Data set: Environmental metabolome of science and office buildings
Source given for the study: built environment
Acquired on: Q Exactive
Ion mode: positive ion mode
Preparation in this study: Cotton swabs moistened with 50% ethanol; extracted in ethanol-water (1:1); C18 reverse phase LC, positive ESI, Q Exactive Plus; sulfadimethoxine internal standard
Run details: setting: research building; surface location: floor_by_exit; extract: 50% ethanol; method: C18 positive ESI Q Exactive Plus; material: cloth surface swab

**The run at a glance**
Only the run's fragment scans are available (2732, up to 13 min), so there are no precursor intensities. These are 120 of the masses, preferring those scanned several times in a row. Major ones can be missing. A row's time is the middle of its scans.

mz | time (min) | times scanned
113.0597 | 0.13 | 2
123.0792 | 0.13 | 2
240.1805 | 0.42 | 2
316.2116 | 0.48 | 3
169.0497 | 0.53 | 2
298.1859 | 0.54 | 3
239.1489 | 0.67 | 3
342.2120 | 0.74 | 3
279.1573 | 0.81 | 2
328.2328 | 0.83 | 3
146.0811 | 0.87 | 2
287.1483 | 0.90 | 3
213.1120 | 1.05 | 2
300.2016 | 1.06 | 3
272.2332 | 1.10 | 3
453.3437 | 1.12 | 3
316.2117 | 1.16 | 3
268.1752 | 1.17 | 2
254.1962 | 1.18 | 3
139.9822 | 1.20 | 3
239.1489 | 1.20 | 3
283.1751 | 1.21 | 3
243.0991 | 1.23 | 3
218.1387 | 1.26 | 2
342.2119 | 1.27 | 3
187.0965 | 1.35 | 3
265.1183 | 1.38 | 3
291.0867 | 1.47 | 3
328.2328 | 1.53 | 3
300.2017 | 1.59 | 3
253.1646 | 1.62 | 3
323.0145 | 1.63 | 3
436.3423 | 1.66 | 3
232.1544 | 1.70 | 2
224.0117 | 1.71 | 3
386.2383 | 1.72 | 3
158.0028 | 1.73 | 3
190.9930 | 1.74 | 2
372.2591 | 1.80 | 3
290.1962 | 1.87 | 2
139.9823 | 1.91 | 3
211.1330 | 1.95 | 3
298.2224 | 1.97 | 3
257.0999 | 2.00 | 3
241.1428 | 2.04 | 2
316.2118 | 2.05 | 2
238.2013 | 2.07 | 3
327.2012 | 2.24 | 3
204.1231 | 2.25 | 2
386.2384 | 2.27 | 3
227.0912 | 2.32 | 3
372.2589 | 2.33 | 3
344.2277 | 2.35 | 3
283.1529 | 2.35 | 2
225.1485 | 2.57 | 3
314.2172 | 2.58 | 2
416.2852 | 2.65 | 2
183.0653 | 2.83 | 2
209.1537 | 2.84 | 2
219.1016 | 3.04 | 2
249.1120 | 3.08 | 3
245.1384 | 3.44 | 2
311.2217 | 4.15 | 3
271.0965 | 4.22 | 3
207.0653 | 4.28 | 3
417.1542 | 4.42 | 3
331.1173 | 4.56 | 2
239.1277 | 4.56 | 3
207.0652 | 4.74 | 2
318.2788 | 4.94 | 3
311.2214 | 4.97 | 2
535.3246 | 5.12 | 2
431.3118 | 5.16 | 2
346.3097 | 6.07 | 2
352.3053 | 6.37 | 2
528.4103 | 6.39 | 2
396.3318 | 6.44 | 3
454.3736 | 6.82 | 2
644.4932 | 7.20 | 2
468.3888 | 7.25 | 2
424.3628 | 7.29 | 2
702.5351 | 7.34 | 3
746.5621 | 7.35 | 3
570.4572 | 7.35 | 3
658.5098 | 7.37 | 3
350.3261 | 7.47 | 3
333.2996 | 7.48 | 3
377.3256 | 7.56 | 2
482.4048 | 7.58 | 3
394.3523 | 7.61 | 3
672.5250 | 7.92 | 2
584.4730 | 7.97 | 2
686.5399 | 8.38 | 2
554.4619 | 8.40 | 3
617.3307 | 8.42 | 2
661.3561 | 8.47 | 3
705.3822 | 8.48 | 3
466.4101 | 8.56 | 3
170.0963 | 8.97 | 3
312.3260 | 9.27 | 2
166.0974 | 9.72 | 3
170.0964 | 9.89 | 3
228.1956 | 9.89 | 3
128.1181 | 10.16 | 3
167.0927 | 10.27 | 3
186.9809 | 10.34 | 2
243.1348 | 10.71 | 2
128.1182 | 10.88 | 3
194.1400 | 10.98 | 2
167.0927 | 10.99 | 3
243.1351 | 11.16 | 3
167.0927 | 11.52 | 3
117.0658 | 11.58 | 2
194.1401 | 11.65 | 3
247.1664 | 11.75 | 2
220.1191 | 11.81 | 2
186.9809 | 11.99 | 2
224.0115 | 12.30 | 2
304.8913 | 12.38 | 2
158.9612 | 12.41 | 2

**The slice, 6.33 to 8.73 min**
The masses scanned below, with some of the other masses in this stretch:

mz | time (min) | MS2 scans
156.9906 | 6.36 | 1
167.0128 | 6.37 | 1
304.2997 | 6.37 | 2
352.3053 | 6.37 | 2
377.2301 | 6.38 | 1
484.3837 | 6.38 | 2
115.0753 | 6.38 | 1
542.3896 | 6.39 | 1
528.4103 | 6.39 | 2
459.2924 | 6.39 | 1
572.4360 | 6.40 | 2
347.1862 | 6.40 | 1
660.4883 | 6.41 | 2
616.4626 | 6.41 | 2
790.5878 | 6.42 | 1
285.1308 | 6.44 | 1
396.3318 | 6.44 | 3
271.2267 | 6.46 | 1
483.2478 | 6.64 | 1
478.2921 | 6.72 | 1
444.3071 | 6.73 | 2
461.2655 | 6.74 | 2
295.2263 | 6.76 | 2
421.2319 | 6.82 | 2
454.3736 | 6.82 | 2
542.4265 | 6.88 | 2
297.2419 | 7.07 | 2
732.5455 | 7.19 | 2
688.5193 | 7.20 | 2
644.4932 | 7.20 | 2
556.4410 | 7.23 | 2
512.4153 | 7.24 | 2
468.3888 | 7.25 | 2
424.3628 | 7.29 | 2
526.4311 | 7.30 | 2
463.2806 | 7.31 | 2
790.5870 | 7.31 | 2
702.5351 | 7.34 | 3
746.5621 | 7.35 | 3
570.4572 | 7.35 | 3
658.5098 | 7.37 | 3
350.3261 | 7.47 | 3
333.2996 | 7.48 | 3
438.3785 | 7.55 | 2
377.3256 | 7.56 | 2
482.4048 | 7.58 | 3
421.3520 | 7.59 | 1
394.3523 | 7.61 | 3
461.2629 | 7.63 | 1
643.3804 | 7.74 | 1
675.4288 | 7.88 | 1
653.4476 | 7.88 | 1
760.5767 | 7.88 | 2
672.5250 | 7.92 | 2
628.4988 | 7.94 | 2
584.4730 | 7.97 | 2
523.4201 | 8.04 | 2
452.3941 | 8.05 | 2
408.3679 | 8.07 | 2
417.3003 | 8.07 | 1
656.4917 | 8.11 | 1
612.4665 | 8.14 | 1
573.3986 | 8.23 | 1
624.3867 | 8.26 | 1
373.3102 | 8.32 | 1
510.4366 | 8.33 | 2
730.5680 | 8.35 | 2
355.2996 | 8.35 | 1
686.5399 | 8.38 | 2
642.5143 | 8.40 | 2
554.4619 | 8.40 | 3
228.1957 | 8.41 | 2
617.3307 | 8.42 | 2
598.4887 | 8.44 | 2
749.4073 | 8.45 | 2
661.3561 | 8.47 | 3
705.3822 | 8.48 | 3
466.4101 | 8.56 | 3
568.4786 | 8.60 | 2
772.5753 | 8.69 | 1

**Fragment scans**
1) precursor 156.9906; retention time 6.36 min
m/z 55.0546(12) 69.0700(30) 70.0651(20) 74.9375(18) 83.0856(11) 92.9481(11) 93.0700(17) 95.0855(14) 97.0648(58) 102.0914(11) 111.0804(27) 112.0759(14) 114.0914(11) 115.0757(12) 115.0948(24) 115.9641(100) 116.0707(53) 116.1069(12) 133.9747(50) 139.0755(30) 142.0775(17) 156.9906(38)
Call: No confident formula. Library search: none.

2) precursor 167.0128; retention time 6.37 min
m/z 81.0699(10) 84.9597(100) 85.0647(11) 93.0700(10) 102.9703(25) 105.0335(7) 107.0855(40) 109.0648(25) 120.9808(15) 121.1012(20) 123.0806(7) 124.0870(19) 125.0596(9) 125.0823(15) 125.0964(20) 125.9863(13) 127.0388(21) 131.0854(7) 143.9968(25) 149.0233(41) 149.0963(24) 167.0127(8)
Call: Likely calcium adduct ion: CaC5H7N2O2+. A better scan would help confirm this.

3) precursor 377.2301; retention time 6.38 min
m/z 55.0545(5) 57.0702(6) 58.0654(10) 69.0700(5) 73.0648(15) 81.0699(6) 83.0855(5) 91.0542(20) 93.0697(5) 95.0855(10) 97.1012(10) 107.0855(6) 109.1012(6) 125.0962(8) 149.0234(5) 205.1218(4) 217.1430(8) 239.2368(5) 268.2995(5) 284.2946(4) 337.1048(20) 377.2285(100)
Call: Ion formula probably C20H34NaO5+.
Annotated peaks:
55.0545: C4H7+
57.0702: C4H9+
69.0700: C5H9+
73.0648: C4H9O+
81.0699: C6H9+
83.0855: C6H11+
91.0542: C7H7+
93.0697: C7H9+
95.0855: C7H11+
97.1012: C7H13+
107.0855: C8H11+
109.1012: C8H13+
125.0962: C8H13O+
149.0234: C8H5O3+
205.1218: C13H17O2+
217.1430: C11H21O4+
239.2368: C16H31O+
377.2285: C20H34NaO5+ precursor

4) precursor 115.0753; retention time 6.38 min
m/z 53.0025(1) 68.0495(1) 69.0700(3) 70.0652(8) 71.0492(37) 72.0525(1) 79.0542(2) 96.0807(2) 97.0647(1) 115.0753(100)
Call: Fragments with one fitting formula: 71.0492 C4H7O+, 70.0652 C4H8N+, 69.0700 C5H9+. Possible markers: 70.0652 (proline immonium). No confident formula. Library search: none.

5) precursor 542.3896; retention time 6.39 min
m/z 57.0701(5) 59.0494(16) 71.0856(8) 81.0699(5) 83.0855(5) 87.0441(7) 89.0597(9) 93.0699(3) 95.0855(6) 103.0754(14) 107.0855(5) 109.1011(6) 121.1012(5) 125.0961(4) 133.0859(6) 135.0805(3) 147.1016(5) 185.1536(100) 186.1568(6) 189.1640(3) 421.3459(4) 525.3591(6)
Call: [M+NH4]+ of C26H52O10, probably CCCCCCCCC(=O)OCCOCCOCCOCCOCCOCCOCCOCCOC. Class: Fatty Acyls.
Annotated peaks:
57.0701: C4H9+ (*CCCC)
59.0494: C3H7O+
71.0856: C5H11+ (*CCCCC)
81.0699: C6H9+
83.0855: C6H11+
87.0441: C4H7O2+
89.0597: C4H9O2+ (*COCCOC)
95.0855: C7H11+
103.0754: C5H11O2+ (*CCOCCOC)
107.0855: C8H11+
109.1011: C8H13+
121.1012: C9H13+
125.0961: C8H13O+
133.0859: C6H13O3+ (*COCCOCCOC)
147.1016: C7H15O3+ (*CCOCCOCCOC)
185.1536: C11H21O2+ (*CCOC(=O)CCCCCCCC)
Ranked candidates for C26H52O10 [M+NH4]+:
CCCCCCCCC(=O)OCCOCCOCCOCCOCCOCCOCCOCCOC 0.71
none of these 0.29

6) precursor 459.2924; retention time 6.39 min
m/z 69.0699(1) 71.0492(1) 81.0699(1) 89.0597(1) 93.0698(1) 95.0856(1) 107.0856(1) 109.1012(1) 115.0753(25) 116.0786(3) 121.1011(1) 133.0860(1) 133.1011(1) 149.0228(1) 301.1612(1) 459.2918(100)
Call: Likely formula C22H44O8 ([M+Na]+, ion C22H44NaO8+). A better scan would help confirm this.
Annotated peaks:
89.0597: C4H9O2+
115.0753: C6H11O2+
459.2918: C22H44NaO8+ precursor
Ranked candidates for C22H44O8 [M+Na]+:
CCCCCCCCCCOCCOCCOCCOCCOCCOCC(=O)O 0.45
none of these 0.55

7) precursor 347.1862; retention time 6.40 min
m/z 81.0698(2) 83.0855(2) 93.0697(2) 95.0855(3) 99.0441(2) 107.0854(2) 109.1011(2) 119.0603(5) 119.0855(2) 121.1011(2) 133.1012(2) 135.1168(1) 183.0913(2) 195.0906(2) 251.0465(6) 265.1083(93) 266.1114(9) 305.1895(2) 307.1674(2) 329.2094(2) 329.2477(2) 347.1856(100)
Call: Likely formula C21H22N4O ([M+H]+, ion C21H23N4O+).
Annotated peaks:
119.0603: C7H7N2+
265.1083: C15H13N4O+ (loss of C6H10)
347.1856: C21H23N4O+ precursor

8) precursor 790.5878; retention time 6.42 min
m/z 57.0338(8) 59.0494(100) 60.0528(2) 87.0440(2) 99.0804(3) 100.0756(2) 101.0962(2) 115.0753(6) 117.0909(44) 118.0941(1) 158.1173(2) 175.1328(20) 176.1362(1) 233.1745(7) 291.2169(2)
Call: [M+NH4]+ of C39H80O14, probably CC(O)COC(C)COC(C)COC(C)COC(C)COC(C)COC(C)COC(C)COC(C)COC(C)COC(C)COC(C)COC(C)CO. Class: Organooxygen compounds.
Annotated peaks:
57.0338: C3H5O+
59.0494: C3H7O+
115.0753: C6H11O2+
117.0909: C6H13O2+
175.1328: C9H19O3+
233.1745: C12H25O4+
Ranked candidates for C39H80O14 [M+NH4]+:
CC(O)COC(C)COC(C)COC(C)COC(C)COC(C)COC(C)COC(C)COC(C)COC(C)COC(C)COC(C)COC(C)CO 0.77
none of these 0.23

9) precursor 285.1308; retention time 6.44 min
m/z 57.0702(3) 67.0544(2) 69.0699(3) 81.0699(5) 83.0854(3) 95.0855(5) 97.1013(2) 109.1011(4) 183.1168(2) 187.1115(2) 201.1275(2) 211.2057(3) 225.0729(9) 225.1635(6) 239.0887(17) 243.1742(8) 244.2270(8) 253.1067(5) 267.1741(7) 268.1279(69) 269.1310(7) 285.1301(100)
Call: Likely formula C18H20OS ([M+H]+, ion C18H21OS+). A better scan would help confirm this.
Annotated peaks:
69.0699: C5H9+
81.0699: C6H9+
95.0855: C7H11+
109.1011: C8H13+
225.0729: C15H13S+ (loss of C3H8O)
225.1635: C17H21+ (loss of COS)
239.0887: C16H15S+ (loss of C2H6O)
268.1279: C18H20S+•
285.1301: C18H21OS+ precursor

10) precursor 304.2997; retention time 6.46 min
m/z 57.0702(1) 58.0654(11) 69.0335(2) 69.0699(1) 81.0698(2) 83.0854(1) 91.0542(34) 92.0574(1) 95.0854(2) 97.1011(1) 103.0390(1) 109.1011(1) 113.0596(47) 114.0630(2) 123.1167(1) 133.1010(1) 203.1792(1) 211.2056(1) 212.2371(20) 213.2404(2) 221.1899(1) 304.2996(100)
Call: Ion formula C21H38N+; adduct and structure open. Class: Benzene and substituted derivatives.
Annotated peaks:
58.0654: C3H8N+
91.0542: C7H7+
95.0854: C7H11+
212.2371: C14H30N+ (loss of C7H8)
304.2996: C21H38N+ precursor

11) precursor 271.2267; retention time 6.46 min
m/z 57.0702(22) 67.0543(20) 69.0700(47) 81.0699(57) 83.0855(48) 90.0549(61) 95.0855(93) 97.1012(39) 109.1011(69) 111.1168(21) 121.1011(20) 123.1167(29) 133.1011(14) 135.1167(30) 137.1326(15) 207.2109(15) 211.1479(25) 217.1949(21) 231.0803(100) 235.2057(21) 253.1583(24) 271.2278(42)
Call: Likely formula C16H30O3 ([M+H]+, ion C16H31O3+).
Annotated peaks:
57.0702: C4H9+
67.0543: C5H7+
69.0700: C5H9+
81.0699: C6H9+
83.0855: C6H11+
95.0855: C7H11+
97.1012: C7H13+
109.1011: C8H13+
111.1168: C8H15+
121.1011: C9H13+
123.1167: C9H15+
133.1011: C10H13+
135.1167: C10H15+
137.1326: C10H17+
207.2109: C15H27+ (loss of CH2O2 + H2O)
217.1949: C16H25+ (loss of 3 H2O)
235.2057: C16H27O+ (loss of 2 H2O)
271.2278: C16H31O3+ precursor

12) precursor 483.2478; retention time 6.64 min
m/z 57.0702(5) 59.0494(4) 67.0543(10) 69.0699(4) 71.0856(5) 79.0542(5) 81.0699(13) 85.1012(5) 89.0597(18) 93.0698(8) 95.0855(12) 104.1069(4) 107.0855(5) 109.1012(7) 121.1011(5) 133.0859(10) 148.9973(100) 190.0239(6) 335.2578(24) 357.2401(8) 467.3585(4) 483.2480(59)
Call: Tentatively CCC=CCC=CCC=CCCCCCCCC(=O)OCC(O)COP(=O)(O)OCC or a related isomer (C23H41O7P, [M+Na]+). Class: Glycerophospholipids. This ion alone may not settle the call.
Annotated peaks:
57.0702: C4H9+
59.0494: C3H7O+
67.0543: C5H7+
71.0856: C5H11+
79.0542: C6H7+
81.0699: C6H9+
85.1012: C6H13+
89.0597: C4H9O2+
93.0698: C7H9+
95.0855: C7H11+
107.0855: C8H11+
109.1012: C8H13+
121.1011: C9H13+
133.0859: C6H13O3+
148.9973: C2H7NaO4P+
335.2578: C21H35O3+
483.2480: C23H41NaO7P+ precursor

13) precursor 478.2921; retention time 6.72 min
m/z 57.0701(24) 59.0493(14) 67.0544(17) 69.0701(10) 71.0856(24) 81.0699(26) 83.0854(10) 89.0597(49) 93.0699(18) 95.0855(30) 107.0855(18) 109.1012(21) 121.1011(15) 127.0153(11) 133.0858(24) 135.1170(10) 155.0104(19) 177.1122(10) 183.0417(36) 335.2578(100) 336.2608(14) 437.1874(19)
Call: Comes out with scan 12, and the two masses fit one molecule, C23H41O7P, as [M+Na]+ there and [M+NH4]+ here. Without that clue: Ranked ion formulas (unconfirmed): C23H45NO7P+, score 0.66. The first would be C23H44NO7P as [M+H]+. If C23H45NO7P+: peaks explained: 335.2578 C21H35O3+, 183.0417 C5H12O5P+, 177.1122 C8H17O4+, 155.0104 C3H8O5P+, 135.1170 C10H15+, 133.0858 C6H13O3+, 127.0153 C2H8O4P+, 121.1011 C9H13+, 109.1012 C8H13+, 107.0855 C8H11+, 95.0855 C7H11+, 93.0699 C7H9+, 89.0597 C4H9O2+, 83.0854 C6H11+, 81.0699 C6H9+, 71.0856 C5H11+, 69.0701 C5H9+, 67.0544 C5H7+, 59.0493 C3H7O+, 57.0701 C4H9+. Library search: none.

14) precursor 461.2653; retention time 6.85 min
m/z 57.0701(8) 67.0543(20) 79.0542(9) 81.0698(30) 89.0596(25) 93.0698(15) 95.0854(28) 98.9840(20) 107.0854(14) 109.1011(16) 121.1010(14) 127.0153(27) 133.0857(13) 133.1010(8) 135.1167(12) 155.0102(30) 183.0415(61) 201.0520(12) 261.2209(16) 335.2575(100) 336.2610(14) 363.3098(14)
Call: Tentatively CCC=CCC=CCC=CCCCCCCCC(=O)OCC(O)COP(=O)(O)OCC or a related isomer (C23H41O7P, [M+H]+). Class: Glycerophospholipids.
Annotated peaks:
57.0701: C4H9+
67.0543: C5H7+
79.0542: C6H7+
81.0698: C6H9+
89.0596: C4H9O2+
93.0698: C7H9+
95.0854: C7H11+
98.9840: H4O4P+
107.0854: C8H11+
109.1011: C8H13+
121.1010: C9H13+
127.0153: C2H8O4P+
133.0857: C6H13O3+
133.1010: C10H13+
135.1167: C10H15+
155.0102: C3H8O5P+
183.0415: C5H12O5P+
201.0520: C5H14O6P+
261.2209: C18H29O+
335.2575: C21H35O3+
Ranked candidates for C23H41O7P [M+H]+:
CCC=CCC=CCC=CCCCCCCCC(=O)OCC(O)COP(=O)(O)OCC 0.43
CCC=CCC=CCC=CCCCCCCCC(=O)OC(CO)COP(=O)(O)OCC (in silico) 0.04
none of these 0.53

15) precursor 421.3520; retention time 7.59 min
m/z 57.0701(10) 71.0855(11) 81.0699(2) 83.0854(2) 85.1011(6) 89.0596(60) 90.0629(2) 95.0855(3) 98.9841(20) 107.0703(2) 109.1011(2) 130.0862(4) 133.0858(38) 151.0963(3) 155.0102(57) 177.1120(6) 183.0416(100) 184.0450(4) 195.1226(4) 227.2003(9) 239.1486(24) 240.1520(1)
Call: Likely formula C23H48O6 ([M+H]+, ion C23H49O6+). Some main peaks are unassigned, so the spectrum may be mixed.

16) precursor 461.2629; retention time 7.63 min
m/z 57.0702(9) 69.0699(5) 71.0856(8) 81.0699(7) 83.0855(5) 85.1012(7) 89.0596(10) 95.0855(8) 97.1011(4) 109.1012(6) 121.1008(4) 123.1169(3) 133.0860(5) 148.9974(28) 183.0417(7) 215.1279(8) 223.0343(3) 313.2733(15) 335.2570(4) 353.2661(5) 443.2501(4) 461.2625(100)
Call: Ranked ion formulas (unconfirmed): C21H43NaO7P+, score 0.56. The first would be C21H43O7P as [M+Na]+. If C21H43NaO7P+: fragments: 353.2661 C19H38NaO4+, 313.2733 C19H37O3+, 223.0343 C5H13NaO6P+, 215.1279 C11H19O4+, 148.9974 C2H7NaO4P+, 133.0860 C6H13O3+, 123.1169 C9H15+, 121.1008 C9H13+, 109.1012 C8H13+, 97.1011 C7H13+, 95.0855 C7H11+, 89.0596 C4H9O2+, 85.1012 C6H13+, 83.0855 C6H11+, 81.0699 C6H9+, 71.0856 C5H11+, 69.0699 C5H9+, 57.0702 C4H9+. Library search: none.

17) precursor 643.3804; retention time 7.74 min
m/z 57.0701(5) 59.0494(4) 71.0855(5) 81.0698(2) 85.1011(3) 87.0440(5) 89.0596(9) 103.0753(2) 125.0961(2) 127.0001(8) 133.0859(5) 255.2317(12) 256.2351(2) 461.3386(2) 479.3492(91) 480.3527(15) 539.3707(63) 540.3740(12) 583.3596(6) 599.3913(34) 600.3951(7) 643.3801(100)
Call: [M+Na]+ of C35H56O9; probably C=C(C)C(O)CCC(C)(O)C1(O)CCC2(C)C1C(OC(C)=O)CC1C3(C)CCC(OC(=O)CC(=O)O)C(C)(C)C3CCC12C or a near isomer. This ion alone may not settle the call.
Annotated peaks:
57.0701: C4H9+
71.0855: C5H11+
87.0440: C4H7O2+
127.0001: C3H4NaO4+
255.2317: C16H31O2+
479.3492: C30H48NaO3+
583.3596: C33H52NaO7+ (loss of C2H4O2)
599.3913: C34H56NaO7+ (loss of CO2)
643.3801: C35H56NaO9+ precursor

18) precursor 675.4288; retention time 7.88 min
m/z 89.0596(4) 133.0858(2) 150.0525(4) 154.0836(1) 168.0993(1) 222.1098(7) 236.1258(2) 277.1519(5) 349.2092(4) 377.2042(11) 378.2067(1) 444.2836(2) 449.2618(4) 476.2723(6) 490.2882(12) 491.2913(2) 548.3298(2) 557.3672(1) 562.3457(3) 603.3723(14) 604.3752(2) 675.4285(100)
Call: Likely formula C34H60N4O8 ([M+Na]+, ion C34H60N4NaO8+). Class: Peptidomimetics.
Annotated peaks:
150.0525: C6H9NNaO2+
154.0836: C6H13NNaO2+
168.0993: C7H15NNaO2+
222.1098: C10H17NNaO3+
236.1258: C11H19NNaO3+
277.1519: C13H22N2NaO3+
476.2723: C23H39N3NaO6+
490.2882: C24H41N3NaO6+
548.3298: C27H47N3NaO7+
562.3457: C28H49N3NaO7+
603.3723: C30H52N4NaO7+ (loss of C4H8O)
675.4285: C34H60N4NaO8+ precursor
Ranked candidates for C34H60N4O8 [M+Na]+:
CC(C)CC1NC(=O)C(C(C)C)NC(=O)C(C(C)C)OC(=O)C(CC(C)C)N(C)C(=O)C(C(C)C)NC(=O)C(CC(C)C)OC1=O 0.06
Sporidesmolide II, CCC(C)C1N=C(O)C(C(C)C)OC(=O)C(CC(C)C)N(C)C(=O)C(C(C)C)N=C(O)C(C(C)C)OC(=O)C(CC(C)C)N=C1O 0.05
CC(C)CC1C(=O)OC(C(C)C)C(=O)NC(C(C)C)C(=O)N(C)C(CC(C)C)C(=O)OC(C(C)C)C(=O)NC(C(C)C)C(=O)N1C (in silico) 0.04
CCC(C)C1C(=O)OC(C(C)C)C(=O)NC(C(C)C)C(=O)N(C)C(CC(C)C)C(=O)OC(C(C)C)C(=O)NC(C(C)C)C(=O)N1C (in silico) 0.03
none of these 0.82

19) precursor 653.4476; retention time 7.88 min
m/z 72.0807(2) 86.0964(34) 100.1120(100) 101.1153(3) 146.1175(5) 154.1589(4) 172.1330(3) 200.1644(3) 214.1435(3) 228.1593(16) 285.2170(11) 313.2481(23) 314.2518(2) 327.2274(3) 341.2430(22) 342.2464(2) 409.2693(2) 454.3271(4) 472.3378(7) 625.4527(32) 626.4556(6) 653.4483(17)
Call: Elutes with scan 18, and the two masses fit one molecule, C34H60N4O8, as [M+Na]+ there and [M+H]+ here. Tentatively Sporidesmolide II, CCC(C)C1N=C(O)C(C(C)C)OC(=O)C(CC(C)C)N(C)C(=O)C(C(C)C)N=C(O)C(C(C)C)OC(=O)C(CC(C)C)N=C1O or a related isomer (C34H60N4O8, [M+H]+). Class: Peptidomimetics.
Annotated peaks:
86.0964: C5H12N+
100.1120: C6H14N+
146.1175: C7H16NO2+
228.1593: C12H22NO3+
285.2170: C15H29N2O3+
313.2481: C17H33N2O3+
341.2430: C18H33N2O4+
472.3378: C24H46N3O6+
625.4527: C33H61N4O7+ (loss of CO)
653.4483: C34H61N4O8+ precursor

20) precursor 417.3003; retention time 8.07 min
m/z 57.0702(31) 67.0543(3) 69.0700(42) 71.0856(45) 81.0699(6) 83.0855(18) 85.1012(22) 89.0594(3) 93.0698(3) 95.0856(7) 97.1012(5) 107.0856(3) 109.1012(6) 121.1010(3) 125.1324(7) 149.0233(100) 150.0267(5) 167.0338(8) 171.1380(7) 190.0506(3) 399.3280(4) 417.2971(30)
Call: Ion formula probably C26H41O4+.
Annotated peaks:
57.0702: C4H9+
69.0700: C5H9+
71.0856: C5H11+
81.0699: C6H9+
83.0855: C6H11+
85.1012: C6H13+
95.0856: C7H11+
97.1012: C7H13+
109.1012: C8H13+
125.1324: C9H17+
149.0233: C8H5O3+
167.0338: C8H7O4+
171.1380: C10H19O2+
417.2971: C26H41O4+ precursor

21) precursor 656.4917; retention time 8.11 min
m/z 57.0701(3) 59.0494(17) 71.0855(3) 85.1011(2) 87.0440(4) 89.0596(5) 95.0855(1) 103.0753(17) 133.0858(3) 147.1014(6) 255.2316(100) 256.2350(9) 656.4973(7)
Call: Likely formula C33H66O11 ([M+NH4]+, ion C33H70NO11+).
Annotated peaks:
59.0494: C3H7O+
87.0440: C4H7O2+
89.0596: C4H9O2+
103.0753: C5H11O2+
147.1014: C7H15O3+
255.2316: C16H31O2+
656.4973: C33H70NO11+ precursor
Ranked candidates for C33H66O11 [M+NH4]+:
CCCCCCCCCCCCCC(=O)OCCOCCOCCOCCOCCOCCOCCOCCOCCOC (in silico) 0.21
none of these 0.79

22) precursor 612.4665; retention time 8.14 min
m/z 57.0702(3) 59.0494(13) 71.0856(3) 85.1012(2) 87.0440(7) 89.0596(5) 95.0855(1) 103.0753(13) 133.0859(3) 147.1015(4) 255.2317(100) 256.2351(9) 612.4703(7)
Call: Likely formula C31H62O10 ([M+NH4]+, ion C31H66NO10+). Class: Fatty Acyls.
Annotated peaks:
59.0494: C3H7O+
87.0440: C4H7O2+
89.0596: C4H9O2+
103.0753: C5H11O2+
147.1015: C7H15O3+
255.2317: C16H31O2+
612.4703: C31H66NO10+ precursor
Ranked candidates for C31H62O10 [M+NH4]+:
CCCCCCCCCCCCCC(=O)OCCOCCOCCOCCOCCOCCOCCOCCOC (in silico) 0.20
none of these 0.80

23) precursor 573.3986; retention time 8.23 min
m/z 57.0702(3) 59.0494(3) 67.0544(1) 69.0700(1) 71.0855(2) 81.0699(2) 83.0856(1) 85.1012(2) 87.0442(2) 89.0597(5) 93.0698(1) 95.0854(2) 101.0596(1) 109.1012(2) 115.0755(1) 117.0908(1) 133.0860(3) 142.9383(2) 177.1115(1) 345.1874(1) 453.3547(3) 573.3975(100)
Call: Likely formula C31H56O9 ([M+H]+, ion C31H57O9+). A better scan would help confirm this.
Annotated peaks:
57.0702: C4H9+
59.0494: C3H7O+
67.0544: C5H7+
69.0700: C5H9+
71.0855: C5H11+
81.0699: C6H9+
83.0856: C6H11+
85.1012: C6H13+
87.0442: C4H7O2+
93.0698: C7H9+
95.0854: C7H11+
101.0596: C5H9O2+
109.1012: C8H13+
115.0755: C6H11O2+
117.0908: C6H13O2+
573.3975: C31H57O9+ precursor

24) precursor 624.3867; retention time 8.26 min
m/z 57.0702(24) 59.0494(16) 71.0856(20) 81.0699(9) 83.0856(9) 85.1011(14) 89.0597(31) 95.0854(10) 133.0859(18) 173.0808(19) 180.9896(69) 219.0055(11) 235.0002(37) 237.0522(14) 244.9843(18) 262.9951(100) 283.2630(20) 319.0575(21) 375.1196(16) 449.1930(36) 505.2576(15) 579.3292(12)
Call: Losses from the precursor: C2H7N to 579.3292. Ranked ion formulas (unconfirmed): C30H59NO10P+, score 0.62; C35H55NNaO7+, score 0.09. The first would be C30H58NO10P as [M+H]+. If C30H59NO10P+: assigned ions: 579.3292 C28H52O10P+, 319.0575 C12H16O8P+, 283.2630 C18H35O2+, 262.9951 C8H8O8P+, 244.9843 C8H6O7P+, 237.0522 C8H14O6P+, 235.0002 C7H8O7P+, 219.0055 C7H8O6P+, 180.9896 C4H6O6P+, 173.0808 C8H13O4+, 133.0859 C6H13O3+, 95.0854 C7H11+, 89.0597 C4H9O2+, 85.1011 C6H13+, 83.0856 C6H11+, 81.0699 C6H9+, 71.0856 C5H11+, 59.0494 C3H7O+, 57.0702 C4H9+. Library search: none.

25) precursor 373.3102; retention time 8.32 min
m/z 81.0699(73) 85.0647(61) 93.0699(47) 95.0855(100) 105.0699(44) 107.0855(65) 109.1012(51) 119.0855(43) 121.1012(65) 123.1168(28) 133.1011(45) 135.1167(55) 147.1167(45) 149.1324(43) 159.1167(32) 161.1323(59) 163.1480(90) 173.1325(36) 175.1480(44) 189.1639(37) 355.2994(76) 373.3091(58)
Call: Ion formula C25H41O2+; adduct and structure open.
Annotated peaks:
81.0699: C6H9+
85.0647: C5H9O+
93.0699: C7H9+
95.0855: C7H11+
105.0699: C8H9+
107.0855: C8H11+
109.1012: C8H13+
119.0855: C9H11+
121.1012: C9H13+
123.1168: C9H15+
133.1011: C10H13+
135.1167: C10H15+
147.1167: C11H15+
149.1324: C11H17+
159.1167: C12H15+
161.1323: C12H17+
163.1480: C12H19+
173.1325: C13H17+
175.1480: C13H19+
189.1639: C14H21+
355.2994: C25H39O+ (loss of H2O)
373.3091: C25H41O2+ precursor

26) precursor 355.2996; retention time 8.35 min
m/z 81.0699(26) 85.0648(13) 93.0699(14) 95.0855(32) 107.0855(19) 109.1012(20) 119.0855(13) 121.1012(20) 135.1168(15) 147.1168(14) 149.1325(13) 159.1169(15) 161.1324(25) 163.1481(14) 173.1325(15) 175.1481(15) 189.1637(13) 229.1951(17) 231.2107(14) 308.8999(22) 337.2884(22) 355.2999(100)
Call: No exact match. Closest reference: 22R-hydroxycholesterol (LMST01010086), CC(C)CCC(O)C(C)C1CCC2C3CC=C4CC(O)CCC4(C)C3CCC12C ([M+H-H2O]+ 385.3465), shifted by -30.0470 (-C2H6). Ion formula C25H39O+. Treat the relationship as a lead only.
Annotated peaks:
81.0699: C6H9+
93.0699: C7H9+
95.0855: C7H11+
107.0855: C8H11+
109.1012: C8H13+
119.0855: C9H11+
121.1012: C9H13+
135.1168: C10H15+
147.1168: C11H15+
149.1325: C11H17+
159.1169: C12H15+
161.1324: C12H17+
163.1481: C12H19+
173.1325: C13H17+
175.1481: C13H19+
189.1637: C14H21+
337.2884: C25H37+ (loss of H2O)
355.2999: C25H39O+ precursor

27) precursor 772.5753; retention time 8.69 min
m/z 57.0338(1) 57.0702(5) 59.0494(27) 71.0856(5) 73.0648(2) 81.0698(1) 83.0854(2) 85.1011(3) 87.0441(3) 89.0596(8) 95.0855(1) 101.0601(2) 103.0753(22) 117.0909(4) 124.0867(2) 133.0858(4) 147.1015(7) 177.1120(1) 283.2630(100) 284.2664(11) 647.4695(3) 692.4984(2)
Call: Fragments with one fitting formula: 147.1015 C7H15O3+, 103.0753 C5H11O2+, 89.0596 C4H9O2+, 59.0494 C3H7O+. No confident formula. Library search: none.

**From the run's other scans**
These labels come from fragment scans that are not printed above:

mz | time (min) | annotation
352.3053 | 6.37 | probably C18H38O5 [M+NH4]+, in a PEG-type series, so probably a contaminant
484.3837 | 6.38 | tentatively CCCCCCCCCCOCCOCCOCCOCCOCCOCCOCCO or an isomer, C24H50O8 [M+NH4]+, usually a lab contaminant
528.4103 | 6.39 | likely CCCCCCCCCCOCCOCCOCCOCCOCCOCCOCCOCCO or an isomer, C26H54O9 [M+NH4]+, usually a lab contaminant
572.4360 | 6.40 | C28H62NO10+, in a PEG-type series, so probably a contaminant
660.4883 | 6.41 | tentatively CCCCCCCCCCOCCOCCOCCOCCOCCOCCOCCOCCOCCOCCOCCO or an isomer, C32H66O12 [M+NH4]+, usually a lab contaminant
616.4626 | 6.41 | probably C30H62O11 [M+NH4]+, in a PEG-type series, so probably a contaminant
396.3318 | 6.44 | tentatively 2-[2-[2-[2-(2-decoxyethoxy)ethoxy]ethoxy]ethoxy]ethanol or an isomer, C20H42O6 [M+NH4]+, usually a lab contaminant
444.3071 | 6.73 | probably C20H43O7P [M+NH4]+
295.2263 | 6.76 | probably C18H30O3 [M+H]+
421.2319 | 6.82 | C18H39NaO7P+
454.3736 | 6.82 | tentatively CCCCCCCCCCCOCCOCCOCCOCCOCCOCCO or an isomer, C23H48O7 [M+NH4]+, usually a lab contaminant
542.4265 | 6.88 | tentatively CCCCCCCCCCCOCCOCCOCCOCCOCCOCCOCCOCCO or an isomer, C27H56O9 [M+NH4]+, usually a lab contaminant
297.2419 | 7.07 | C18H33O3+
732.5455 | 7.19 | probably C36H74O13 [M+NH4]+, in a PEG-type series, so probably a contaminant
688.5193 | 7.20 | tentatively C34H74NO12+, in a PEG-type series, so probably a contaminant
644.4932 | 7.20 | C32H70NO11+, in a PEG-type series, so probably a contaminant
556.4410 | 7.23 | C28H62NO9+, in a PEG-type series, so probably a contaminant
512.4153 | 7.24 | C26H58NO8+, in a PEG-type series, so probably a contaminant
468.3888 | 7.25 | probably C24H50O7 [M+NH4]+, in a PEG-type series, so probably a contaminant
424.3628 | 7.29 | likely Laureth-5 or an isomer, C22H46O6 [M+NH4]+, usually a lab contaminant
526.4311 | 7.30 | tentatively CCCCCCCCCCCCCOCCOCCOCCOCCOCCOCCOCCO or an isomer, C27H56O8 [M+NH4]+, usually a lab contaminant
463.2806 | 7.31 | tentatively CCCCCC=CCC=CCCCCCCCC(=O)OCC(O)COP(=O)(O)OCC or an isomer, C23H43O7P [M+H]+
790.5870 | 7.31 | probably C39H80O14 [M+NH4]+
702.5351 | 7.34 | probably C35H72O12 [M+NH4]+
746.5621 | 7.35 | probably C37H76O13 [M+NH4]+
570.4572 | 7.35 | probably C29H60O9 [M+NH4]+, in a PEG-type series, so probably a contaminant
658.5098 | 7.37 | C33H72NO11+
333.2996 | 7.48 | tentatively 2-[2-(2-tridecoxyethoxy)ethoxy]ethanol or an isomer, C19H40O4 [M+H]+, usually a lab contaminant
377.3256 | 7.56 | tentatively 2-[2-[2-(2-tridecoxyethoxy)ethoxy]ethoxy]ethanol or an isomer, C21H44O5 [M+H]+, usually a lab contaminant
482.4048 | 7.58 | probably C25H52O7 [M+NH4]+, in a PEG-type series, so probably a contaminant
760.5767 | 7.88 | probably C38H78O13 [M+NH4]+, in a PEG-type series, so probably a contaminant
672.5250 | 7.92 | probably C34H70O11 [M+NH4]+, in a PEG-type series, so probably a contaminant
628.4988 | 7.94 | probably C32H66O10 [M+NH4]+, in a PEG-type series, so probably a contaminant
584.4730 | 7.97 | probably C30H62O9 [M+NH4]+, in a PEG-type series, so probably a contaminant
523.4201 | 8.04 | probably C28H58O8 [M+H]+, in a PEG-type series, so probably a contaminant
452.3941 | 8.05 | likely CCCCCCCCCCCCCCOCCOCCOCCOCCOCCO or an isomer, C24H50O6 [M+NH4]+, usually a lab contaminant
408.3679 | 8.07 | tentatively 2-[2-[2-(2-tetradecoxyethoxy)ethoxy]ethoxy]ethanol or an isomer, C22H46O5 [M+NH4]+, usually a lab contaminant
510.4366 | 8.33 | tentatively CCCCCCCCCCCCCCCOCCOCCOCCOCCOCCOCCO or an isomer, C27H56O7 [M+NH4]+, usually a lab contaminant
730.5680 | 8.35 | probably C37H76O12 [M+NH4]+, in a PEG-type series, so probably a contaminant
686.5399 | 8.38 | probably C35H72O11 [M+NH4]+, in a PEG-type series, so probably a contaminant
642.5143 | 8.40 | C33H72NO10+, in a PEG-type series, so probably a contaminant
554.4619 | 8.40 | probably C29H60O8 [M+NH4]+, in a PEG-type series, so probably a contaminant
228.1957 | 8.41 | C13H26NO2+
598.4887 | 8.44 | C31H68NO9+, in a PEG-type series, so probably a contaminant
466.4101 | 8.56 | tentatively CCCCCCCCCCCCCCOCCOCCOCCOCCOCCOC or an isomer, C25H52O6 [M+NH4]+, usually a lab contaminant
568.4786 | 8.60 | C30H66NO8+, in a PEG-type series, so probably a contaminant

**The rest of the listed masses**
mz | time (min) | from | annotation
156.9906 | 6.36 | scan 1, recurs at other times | unassigned (perhaps background, or a peak's tail)
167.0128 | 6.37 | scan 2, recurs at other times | probably a calcium adduct ion (perhaps background, or a peak's tail)
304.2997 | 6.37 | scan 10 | C21H38N+
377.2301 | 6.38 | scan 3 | tentatively C20H34NaO5+
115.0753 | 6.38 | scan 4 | unassigned
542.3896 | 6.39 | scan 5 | likely CCCCCCCCC(=O)OCCOCCOCCOCCOCCOCCOCCOCCOC, C26H52O10 [M+NH4]+, usually a lab contaminant
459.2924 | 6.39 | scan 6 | probably C22H44O8 [M+Na]+
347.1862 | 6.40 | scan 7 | probably C21H22N4O [M+H]+
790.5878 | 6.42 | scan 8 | likely CC(O)COC(C)COC(C)COC(C)COC(C)COC(C)COC(C)COC(C)COC(C)COC(C)COC(C)COC(C)COC(C)CO, C39H80O14 [M+NH4]+, usually a lab contaminant
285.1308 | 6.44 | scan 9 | probably C18H20OS [M+H]+
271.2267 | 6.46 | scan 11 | probably C16H30O3 [M+H]+
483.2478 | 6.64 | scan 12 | tentatively CCC=CCC=CCC=CCCCCCCCC(=O)OCC(O)COP(=O)(O)OCC or an isomer, C23H41O7P [M+Na]+
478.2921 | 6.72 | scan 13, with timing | probably [M+NH4]+ of the molecule that gives 461.2655 (tentatively CCC=CCC=CCC=CCCCCCCCC(=O)OCC(O)COP(=O)(O)OCC or an isomer)
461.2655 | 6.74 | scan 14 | tentatively CCC=CCC=CCC=CCCCCCCCC(=O)OCC(O)COP(=O)(O)OCC or an isomer, C23H41O7P [M+H]+
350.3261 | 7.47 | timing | probably [M+NH4]+ of the molecule that gives 333.2996 (tentatively 2-[2-(2-tridecoxyethoxy)ethoxy]ethanol or an isomer), usually a lab contaminant
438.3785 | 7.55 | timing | probably [M+NH4]+ of the molecule that gives 421.3520 (C23H48O6), in a PEG-type series, so probably a contaminant
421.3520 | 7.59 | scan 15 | probably C23H48O6 [M+H]+ (the spectrum may be mixed), in a PEG-type series, so probably a contaminant
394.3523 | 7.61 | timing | probably [M+NH4]+ of the molecule that gives 377.3256 (C21H44O5), usually a lab contaminant
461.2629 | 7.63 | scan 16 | unassigned
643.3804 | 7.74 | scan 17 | likely C=C(C)C(O)CCC(C)(O)C1(O)CCC2(C)C1C(OC(C)=O)CC1C3(C)CCC(OC(=O)CC(=O)O)C(C)(C)C3CCC12C or an isomer, C35H56O9 [M+Na]+
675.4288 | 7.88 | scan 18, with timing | probably [M+Na]+ of the molecule that gives 653.4476 (tentatively Sporidesmolide II or an isomer)
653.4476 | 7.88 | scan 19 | tentatively Sporidesmolide II or an isomer, C34H60N4O8 [M+H]+
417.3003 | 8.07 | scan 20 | tentatively C26H41O4+
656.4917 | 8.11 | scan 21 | probably C33H66O11 [M+NH4]+
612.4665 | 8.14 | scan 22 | probably C31H62O10 [M+NH4]+
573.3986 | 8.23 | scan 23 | probably C31H56O9 [M+H]+
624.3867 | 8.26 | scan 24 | unassigned
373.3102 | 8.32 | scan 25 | C25H41O2+
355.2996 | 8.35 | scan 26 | C25H39O+
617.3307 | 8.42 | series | probably an ethoxylated polymer, one of a series 44.026 Da apart in neutral mass
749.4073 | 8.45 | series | probably an ethoxylated polymer, one of a series 44.026 Da apart in neutral mass
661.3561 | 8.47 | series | probably an ethoxylated polymer, one of a series 44.026 Da apart in neutral mass
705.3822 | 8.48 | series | probably an ethoxylated polymer, one of a series 44.026 Da apart in neutral mass
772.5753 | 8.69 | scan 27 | unassigned

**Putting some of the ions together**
- At 6.74 min, 2 masses probably come from one molecule, tentatively CCC=CCC=CCC=CCCCCCCCC(=O)OCC(O)COP(=O)(O)OCC or an isomer (C23H41O7P): 461.2655 [M+H]+ and 478.2921 [M+NH4]+.
- At 7.48 min, 2 masses probably come from one molecule, tentatively 2-[2-(2-tridecoxyethoxy)ethoxy]ethanol or an isomer (C19H40O4), usually a lab contaminant: 333.2996 [M+H]+ and 350.3261 [M+NH4]+.
- At 7.56 min, 2 masses probably come from one molecule, tentatively 2-[2-[2-(2-tridecoxyethoxy)ethoxy]ethoxy]ethanol or an isomer (C21H44O5), usually a lab contaminant: 377.3256 [M+H]+ and 394.3523 [M+NH4]+.
- At 7.59 min, 2 masses probably come from one molecule, C23H48O6, in a PEG-type series, so probably a contaminant: 421.3520 [M+H]+ and 438.3785 [M+NH4]+.
- At 7.88 min, 2 masses probably come from one molecule, tentatively Sporidesmolide II or an isomer (C34H60N4O8): 653.4476 [M+H]+ and 675.4288 [M+Na]+.